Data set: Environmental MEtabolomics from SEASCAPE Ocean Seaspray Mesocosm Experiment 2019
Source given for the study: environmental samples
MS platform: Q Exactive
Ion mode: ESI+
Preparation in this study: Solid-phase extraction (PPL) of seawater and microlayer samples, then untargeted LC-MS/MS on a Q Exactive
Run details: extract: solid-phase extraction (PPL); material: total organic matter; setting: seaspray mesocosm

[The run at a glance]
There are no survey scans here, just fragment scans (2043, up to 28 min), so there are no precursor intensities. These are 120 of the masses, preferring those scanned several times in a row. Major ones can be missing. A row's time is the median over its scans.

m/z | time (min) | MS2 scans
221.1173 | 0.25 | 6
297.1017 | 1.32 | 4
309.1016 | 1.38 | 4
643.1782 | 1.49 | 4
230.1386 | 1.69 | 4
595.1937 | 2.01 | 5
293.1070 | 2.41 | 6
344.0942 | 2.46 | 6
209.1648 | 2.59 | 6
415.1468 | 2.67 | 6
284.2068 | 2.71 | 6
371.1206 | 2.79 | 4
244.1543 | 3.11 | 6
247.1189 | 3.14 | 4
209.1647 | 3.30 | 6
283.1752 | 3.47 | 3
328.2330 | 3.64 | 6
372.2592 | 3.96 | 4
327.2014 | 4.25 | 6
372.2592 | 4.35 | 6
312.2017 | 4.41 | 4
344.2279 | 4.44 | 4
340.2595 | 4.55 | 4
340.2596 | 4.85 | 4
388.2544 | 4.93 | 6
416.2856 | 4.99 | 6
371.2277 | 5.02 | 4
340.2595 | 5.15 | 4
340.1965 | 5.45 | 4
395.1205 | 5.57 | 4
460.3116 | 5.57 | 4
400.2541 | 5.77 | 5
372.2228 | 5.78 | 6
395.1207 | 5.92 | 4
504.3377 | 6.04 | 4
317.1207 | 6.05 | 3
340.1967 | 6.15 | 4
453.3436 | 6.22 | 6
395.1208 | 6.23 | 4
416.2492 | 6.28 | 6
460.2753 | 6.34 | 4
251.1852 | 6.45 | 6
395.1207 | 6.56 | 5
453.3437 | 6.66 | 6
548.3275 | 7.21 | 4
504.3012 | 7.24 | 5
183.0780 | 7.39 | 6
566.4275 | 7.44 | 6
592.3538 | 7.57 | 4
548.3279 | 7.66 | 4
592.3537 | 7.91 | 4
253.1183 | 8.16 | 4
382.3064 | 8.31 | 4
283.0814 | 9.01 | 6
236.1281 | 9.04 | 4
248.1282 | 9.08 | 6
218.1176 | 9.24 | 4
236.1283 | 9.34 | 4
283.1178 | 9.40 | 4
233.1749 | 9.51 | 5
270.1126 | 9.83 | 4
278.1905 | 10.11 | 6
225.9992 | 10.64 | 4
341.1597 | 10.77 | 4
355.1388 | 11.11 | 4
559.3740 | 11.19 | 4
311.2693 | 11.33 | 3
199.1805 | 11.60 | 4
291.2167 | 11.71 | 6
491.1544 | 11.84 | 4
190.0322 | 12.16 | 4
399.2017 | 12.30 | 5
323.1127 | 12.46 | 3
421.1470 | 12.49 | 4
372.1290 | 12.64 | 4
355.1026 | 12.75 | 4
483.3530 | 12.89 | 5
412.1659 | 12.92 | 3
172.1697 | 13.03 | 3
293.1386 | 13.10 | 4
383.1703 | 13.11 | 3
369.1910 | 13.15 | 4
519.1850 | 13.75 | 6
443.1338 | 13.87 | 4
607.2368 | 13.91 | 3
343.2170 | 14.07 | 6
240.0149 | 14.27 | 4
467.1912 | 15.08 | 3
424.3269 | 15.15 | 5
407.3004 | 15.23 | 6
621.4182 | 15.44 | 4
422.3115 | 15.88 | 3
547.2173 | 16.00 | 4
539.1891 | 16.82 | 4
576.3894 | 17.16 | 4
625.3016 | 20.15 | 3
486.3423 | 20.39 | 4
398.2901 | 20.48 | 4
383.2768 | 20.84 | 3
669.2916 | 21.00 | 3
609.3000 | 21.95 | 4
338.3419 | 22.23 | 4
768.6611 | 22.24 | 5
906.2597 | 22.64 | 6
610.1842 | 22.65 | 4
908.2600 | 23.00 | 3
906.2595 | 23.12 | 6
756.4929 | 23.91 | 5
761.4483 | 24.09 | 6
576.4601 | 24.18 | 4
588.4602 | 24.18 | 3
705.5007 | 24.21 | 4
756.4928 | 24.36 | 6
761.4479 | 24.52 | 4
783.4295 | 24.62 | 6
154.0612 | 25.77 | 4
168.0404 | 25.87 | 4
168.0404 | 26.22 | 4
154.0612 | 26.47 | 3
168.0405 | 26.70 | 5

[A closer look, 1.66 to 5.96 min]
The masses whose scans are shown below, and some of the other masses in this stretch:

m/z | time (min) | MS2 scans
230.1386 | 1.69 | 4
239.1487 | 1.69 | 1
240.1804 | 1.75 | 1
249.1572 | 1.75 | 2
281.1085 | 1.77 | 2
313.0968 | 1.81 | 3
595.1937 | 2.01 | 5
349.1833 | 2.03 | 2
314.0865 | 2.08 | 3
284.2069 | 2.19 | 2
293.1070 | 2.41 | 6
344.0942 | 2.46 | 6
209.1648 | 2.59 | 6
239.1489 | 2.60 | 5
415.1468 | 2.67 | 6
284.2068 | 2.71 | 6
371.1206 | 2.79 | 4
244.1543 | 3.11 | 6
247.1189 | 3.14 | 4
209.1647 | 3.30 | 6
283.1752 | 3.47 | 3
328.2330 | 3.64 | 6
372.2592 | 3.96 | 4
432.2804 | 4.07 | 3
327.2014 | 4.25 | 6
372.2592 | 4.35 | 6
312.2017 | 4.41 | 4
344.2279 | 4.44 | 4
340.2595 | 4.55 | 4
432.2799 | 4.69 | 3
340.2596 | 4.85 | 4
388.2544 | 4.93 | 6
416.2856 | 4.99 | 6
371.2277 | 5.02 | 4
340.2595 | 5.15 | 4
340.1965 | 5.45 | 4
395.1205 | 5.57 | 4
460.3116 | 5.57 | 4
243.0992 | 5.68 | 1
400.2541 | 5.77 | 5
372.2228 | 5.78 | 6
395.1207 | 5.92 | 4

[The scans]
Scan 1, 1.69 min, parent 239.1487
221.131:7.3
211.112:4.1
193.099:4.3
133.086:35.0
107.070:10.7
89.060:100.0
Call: [M+H]+ of C10H22O6, probably pentaethylene glycol, OCCOCCOCCOCCOCCO. Class: Organooxygen compounds.
Peaks: 89.060 C4H9O2+ (piece *CCOCCO); 107.070 C4H11O3+ (piece *OCCOCCO); 133.086 C6H13O3+ (piece *CCOCCOCCO)
Ranked candidates for C10H22O6 [M+H]+: pentaethylene glycol, OCCOCCOCCOCCOCCO (0.82); other (0.18)

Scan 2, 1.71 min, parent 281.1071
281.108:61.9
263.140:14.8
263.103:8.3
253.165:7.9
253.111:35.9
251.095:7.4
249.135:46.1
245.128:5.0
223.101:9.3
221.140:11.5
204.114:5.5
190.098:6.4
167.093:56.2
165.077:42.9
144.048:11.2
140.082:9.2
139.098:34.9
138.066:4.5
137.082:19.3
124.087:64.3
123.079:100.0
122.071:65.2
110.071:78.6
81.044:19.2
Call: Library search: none. Ranked ion formulas (unconfirmed): C12H17N4O2S+ 0.25. Mass differences fit CO to 253.111. Fragments with one fitting formula: 167.093 C7H11N4O+, 140.082 C6H10N3O+, 139.098 C6H11N4+, 137.082 C6H9N4+, 124.087 C6H10N3+, 122.071 C6H8N3+, 110.071 C5H8N3+, 81.044 C4H5N2+. Commonly read as 110.071 (histidine immonium), though other structures fit.

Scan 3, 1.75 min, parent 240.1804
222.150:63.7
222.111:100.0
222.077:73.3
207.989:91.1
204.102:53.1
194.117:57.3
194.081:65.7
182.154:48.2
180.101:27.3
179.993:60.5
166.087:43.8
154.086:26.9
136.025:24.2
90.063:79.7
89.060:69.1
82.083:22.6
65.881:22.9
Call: Ion formula C10H26NO5+; adduct and structure open. A better scan would help confirm this.

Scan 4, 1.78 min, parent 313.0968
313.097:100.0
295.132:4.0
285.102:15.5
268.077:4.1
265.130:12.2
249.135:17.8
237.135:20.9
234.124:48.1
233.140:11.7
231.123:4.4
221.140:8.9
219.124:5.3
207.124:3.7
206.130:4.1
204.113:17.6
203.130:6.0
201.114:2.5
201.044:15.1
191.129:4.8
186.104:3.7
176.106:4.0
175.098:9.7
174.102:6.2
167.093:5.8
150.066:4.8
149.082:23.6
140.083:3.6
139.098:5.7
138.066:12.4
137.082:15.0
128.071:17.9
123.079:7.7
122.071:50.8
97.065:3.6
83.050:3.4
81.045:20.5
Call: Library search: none. Ranked ion formulas (unconfirmed): C12H17N4O4S+ 0.43. Mass differences fit CO to 285.102, SO3 to 233.140. Fragments with one fitting formula: 174.102 C10H12N3+, 167.093 C7H11N4O+, 150.066 C7H8N3O+, 149.082 C7H9N4+, 139.098 C6H11N4+, 138.066 C6H8N3O+, 137.082 C6H9N4+, 128.071 C6H10NO2+, 122.071 C6H8N3+, 97.065 C6H9O+, 81.045 C4H5N2+.

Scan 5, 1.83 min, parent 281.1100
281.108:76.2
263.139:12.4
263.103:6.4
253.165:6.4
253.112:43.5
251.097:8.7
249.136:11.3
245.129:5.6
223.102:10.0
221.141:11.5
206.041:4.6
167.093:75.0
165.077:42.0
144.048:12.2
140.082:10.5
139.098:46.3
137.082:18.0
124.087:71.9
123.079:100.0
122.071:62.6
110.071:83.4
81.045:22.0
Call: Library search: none. Ranked ion formulas (unconfirmed): C8H17N4O7+ 0.40. Fragments with one fitting formula: 81.045 C4H5N2+.

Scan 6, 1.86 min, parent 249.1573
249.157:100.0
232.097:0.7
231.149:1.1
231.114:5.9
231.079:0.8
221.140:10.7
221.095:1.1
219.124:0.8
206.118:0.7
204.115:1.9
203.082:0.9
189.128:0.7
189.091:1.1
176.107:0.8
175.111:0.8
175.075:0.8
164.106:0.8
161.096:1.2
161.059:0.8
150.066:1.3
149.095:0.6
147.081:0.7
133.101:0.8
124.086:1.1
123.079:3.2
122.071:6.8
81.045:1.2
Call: Ion formula C12H22N2NaO2+; adduct and structure open. This ion alone may not settle the call.

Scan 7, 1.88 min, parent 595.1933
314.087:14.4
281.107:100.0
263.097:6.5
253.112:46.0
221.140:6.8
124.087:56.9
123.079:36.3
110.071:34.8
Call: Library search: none. No formula scored well. Fragments with one fitting formula: 124.087 C6H10N3+, 110.071 C5H8N3+. Commonly read as 110.071 (histidine immonium), though other structures fit.

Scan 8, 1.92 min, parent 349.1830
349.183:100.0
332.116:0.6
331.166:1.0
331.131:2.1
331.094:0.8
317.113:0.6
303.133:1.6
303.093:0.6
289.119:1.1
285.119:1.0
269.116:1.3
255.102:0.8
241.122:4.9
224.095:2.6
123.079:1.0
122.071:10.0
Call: Ion formula C14H30NaO8+; adduct and structure open. This ion alone may not settle the call.

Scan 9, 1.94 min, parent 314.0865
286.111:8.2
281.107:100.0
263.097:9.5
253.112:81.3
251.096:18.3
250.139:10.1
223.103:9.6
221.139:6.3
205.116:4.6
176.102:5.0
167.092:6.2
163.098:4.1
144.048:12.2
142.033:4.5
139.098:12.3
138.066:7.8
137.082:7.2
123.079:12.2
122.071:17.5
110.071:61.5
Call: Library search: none. No formula scored well. Fragments with one fitting formula: 139.098 C6H11N4+, 138.066 C6H8N3O+, 137.082 C6H9N4+, 122.071 C6H8N3+, 110.071 C5H8N3+. Commonly read as 110.071 (histidine immonium), though other structures fit.

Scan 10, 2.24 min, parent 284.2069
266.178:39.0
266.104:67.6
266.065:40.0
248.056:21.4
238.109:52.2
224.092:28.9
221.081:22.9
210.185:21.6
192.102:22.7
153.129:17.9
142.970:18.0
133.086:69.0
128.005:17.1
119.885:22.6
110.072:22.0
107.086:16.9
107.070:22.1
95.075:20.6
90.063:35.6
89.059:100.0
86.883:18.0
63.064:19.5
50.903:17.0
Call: Ion formula C12H30NO6+; adduct and structure open. A better scan would help confirm this.

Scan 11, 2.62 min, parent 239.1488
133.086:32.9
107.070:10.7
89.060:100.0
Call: [M+H]+ of C10H22O6, probably pentaethylene glycol, OCCOCCOCCOCCOCCO. Class: Organooxygen compounds.
Peaks: 89.060 C4H9O2+ (piece *CCOCCO); 107.070 C4H11O3+ (piece *OCCOCCO); 133.086 C6H13O3+ (piece *CCOCCOCCO)
Ranked candidates for C10H22O6 [M+H]+: pentaethylene glycol, OCCOCCOCCOCCOCCO (0.83); other (0.17)

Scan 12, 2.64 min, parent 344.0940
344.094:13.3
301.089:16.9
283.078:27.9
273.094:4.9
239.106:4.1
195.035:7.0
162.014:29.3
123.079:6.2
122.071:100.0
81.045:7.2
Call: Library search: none. Ranked ion formulas (unconfirmed): C13H19ClN5O2S+ 0.25. Mass differences fit HNCO to 301.089. Fragments with one fitting formula: 122.071 C6H8N3+, 81.045 C4H5N2+.

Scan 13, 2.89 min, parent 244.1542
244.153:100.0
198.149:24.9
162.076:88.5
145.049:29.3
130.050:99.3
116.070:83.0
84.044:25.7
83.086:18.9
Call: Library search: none. No formula scored well. Mass differences fit CH2O2 to 198.149. Fragments with one fitting formula: 162.076 C6H12NO4+, 145.049 C6H9O4+, 130.050 C5H8NO3+, 116.070 C5H10NO2+, 84.044 C4H6NO+. Commonly read as 84.044 (glutamate or glutamine fragment), though other structures fit.

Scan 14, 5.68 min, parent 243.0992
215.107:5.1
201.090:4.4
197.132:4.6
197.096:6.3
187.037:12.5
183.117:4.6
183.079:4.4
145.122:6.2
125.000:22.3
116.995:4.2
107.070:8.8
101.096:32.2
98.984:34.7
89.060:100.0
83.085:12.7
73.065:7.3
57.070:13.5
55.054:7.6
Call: [M+H]+ of C8H19O6P; best candidate, uncertain: 2-(2-butoxyethoxy)ethyl dihydrogen phosphate, CCCCOCCOCCOP(=O)(O)O.
Peaks: 55.054 C4H7+; 57.070 C4H9+; 73.065 C4H9O+; 83.085 C6H11+; 89.060 C4H9O2+; 98.984 H4O4P+; 101.096 C6H13O+; 107.070 C4H11O3+; 125.000 C2H6O4P+; 145.122 C8H17O2+ (H3PO4 lost); 183.079 C6H16O4P+ (C2H4O2 lost); 187.037 C4H12O6P+ (C4H8 lost)
Ranked candidates for C8H19O6P [M+H]+: 2-(2-butoxyethoxy)ethyl dihydrogen phosphate, CCCCOCCOCCOP(=O)(O)O (0.67); other (0.33)

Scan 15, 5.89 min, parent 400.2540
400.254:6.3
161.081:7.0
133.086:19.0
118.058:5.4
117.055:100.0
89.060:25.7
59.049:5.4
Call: Likely formula C17H34O9 ([M+NH4]+, ion C17H38NO9+). Class: Carboxylic acids and derivatives.
Peaks: 59.049 C3H7O+; 89.060 C4H9O2+; 117.055 C5H9O3+; 133.086 C6H13O3+; 161.081 C7H13O4+; 400.254 precursor
Ranked candidates for C17H34O9 [M+NH4]+: CCOCCOCCOCCOCCOCCOCCOCC(=O)OC (0.50); CCOC(=O)CCOCCOCCOCCOCCOCCOCCO (0.14); other (0.36)

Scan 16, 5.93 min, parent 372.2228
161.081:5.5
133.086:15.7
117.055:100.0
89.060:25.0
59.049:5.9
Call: [M+NH4]+ of C15H30O9, probably COC(=O)COCCOCCOCCOCCOCCOCCO. Class: Carboxylic acids and derivatives.
Peaks: 59.049 C3H7O+; 89.060 C4H9O2+ (piece *CCOCCO); 117.055 C5H9O3+; 133.086 C6H13O3+ (piece *CCOCCOCCO); 161.081 C7H13O4+
Ranked candidates for C15H30O9 [M+NH4]+: COC(=O)COCCOCCOCCOCCOCCOCCO (0.73); O=C(O)CCOCCOCCOCCOCCOCCOCCO (0.05); other (0.22)

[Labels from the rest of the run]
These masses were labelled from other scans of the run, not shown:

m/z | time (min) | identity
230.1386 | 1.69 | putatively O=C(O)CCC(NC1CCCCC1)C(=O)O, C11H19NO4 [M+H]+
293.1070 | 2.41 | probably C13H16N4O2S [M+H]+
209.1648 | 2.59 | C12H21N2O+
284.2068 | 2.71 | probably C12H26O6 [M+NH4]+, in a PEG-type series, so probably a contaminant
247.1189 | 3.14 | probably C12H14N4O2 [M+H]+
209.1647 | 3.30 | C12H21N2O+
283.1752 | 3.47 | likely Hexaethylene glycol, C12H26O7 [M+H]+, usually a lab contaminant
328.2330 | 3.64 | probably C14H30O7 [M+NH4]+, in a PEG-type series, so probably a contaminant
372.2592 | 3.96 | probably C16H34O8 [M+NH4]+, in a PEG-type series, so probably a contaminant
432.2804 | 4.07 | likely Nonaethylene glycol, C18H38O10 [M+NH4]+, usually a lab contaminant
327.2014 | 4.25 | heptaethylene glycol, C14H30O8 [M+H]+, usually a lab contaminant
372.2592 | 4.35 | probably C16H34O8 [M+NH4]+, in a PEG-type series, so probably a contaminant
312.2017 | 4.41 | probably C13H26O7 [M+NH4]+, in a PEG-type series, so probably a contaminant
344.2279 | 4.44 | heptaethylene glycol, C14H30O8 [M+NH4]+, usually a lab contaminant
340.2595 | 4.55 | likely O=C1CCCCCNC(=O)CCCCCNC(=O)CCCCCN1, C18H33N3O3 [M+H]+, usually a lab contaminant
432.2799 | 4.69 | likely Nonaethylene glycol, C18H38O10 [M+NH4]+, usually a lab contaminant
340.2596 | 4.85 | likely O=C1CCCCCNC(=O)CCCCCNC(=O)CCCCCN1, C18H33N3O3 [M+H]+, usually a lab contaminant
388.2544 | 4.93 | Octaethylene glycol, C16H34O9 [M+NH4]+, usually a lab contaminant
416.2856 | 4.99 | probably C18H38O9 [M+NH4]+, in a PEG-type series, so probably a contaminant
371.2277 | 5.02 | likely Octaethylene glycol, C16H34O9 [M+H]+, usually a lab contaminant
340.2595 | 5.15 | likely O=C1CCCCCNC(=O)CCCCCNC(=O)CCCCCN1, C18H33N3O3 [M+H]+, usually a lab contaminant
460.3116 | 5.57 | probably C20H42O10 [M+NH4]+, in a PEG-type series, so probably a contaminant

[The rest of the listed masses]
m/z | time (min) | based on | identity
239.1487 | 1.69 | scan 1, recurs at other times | likely pentaethylene glycol, C10H22O6 [M+H]+, usually a lab contaminant (perhaps background, or a peak's tail)
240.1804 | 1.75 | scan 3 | probably C10H26NO5+
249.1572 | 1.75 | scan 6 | probably C12H22N2NaO2+
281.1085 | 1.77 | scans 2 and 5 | unassigned
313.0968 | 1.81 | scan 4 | unassigned
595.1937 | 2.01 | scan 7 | unassigned
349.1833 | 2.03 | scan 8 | probably C14H30NaO8+
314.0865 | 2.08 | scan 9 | unassigned
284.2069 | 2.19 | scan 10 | probably C12H30NO6+
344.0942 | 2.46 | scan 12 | unassigned
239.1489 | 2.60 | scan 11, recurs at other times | likely pentaethylene glycol, C10H22O6 [M+H]+, usually a lab contaminant (perhaps background, or a peak's tail)
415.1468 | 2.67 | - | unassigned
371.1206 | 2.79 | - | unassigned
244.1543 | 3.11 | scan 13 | unassigned
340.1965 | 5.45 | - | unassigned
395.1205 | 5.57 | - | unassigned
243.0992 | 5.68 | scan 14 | tentatively 2-(2-butoxyethoxy)ethyl dihydrogen phosphate, C8H19O6P [M+H]+, usually a lab contaminant
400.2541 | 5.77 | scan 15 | probably C17H34O9 [M+NH4]+, in a PEG-type series, so probably a contaminant
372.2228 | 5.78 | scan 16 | likely COC(=O)COCCOCCOCCOCCOCCOCCO, C15H30O9 [M+NH4]+, usually a lab contaminant
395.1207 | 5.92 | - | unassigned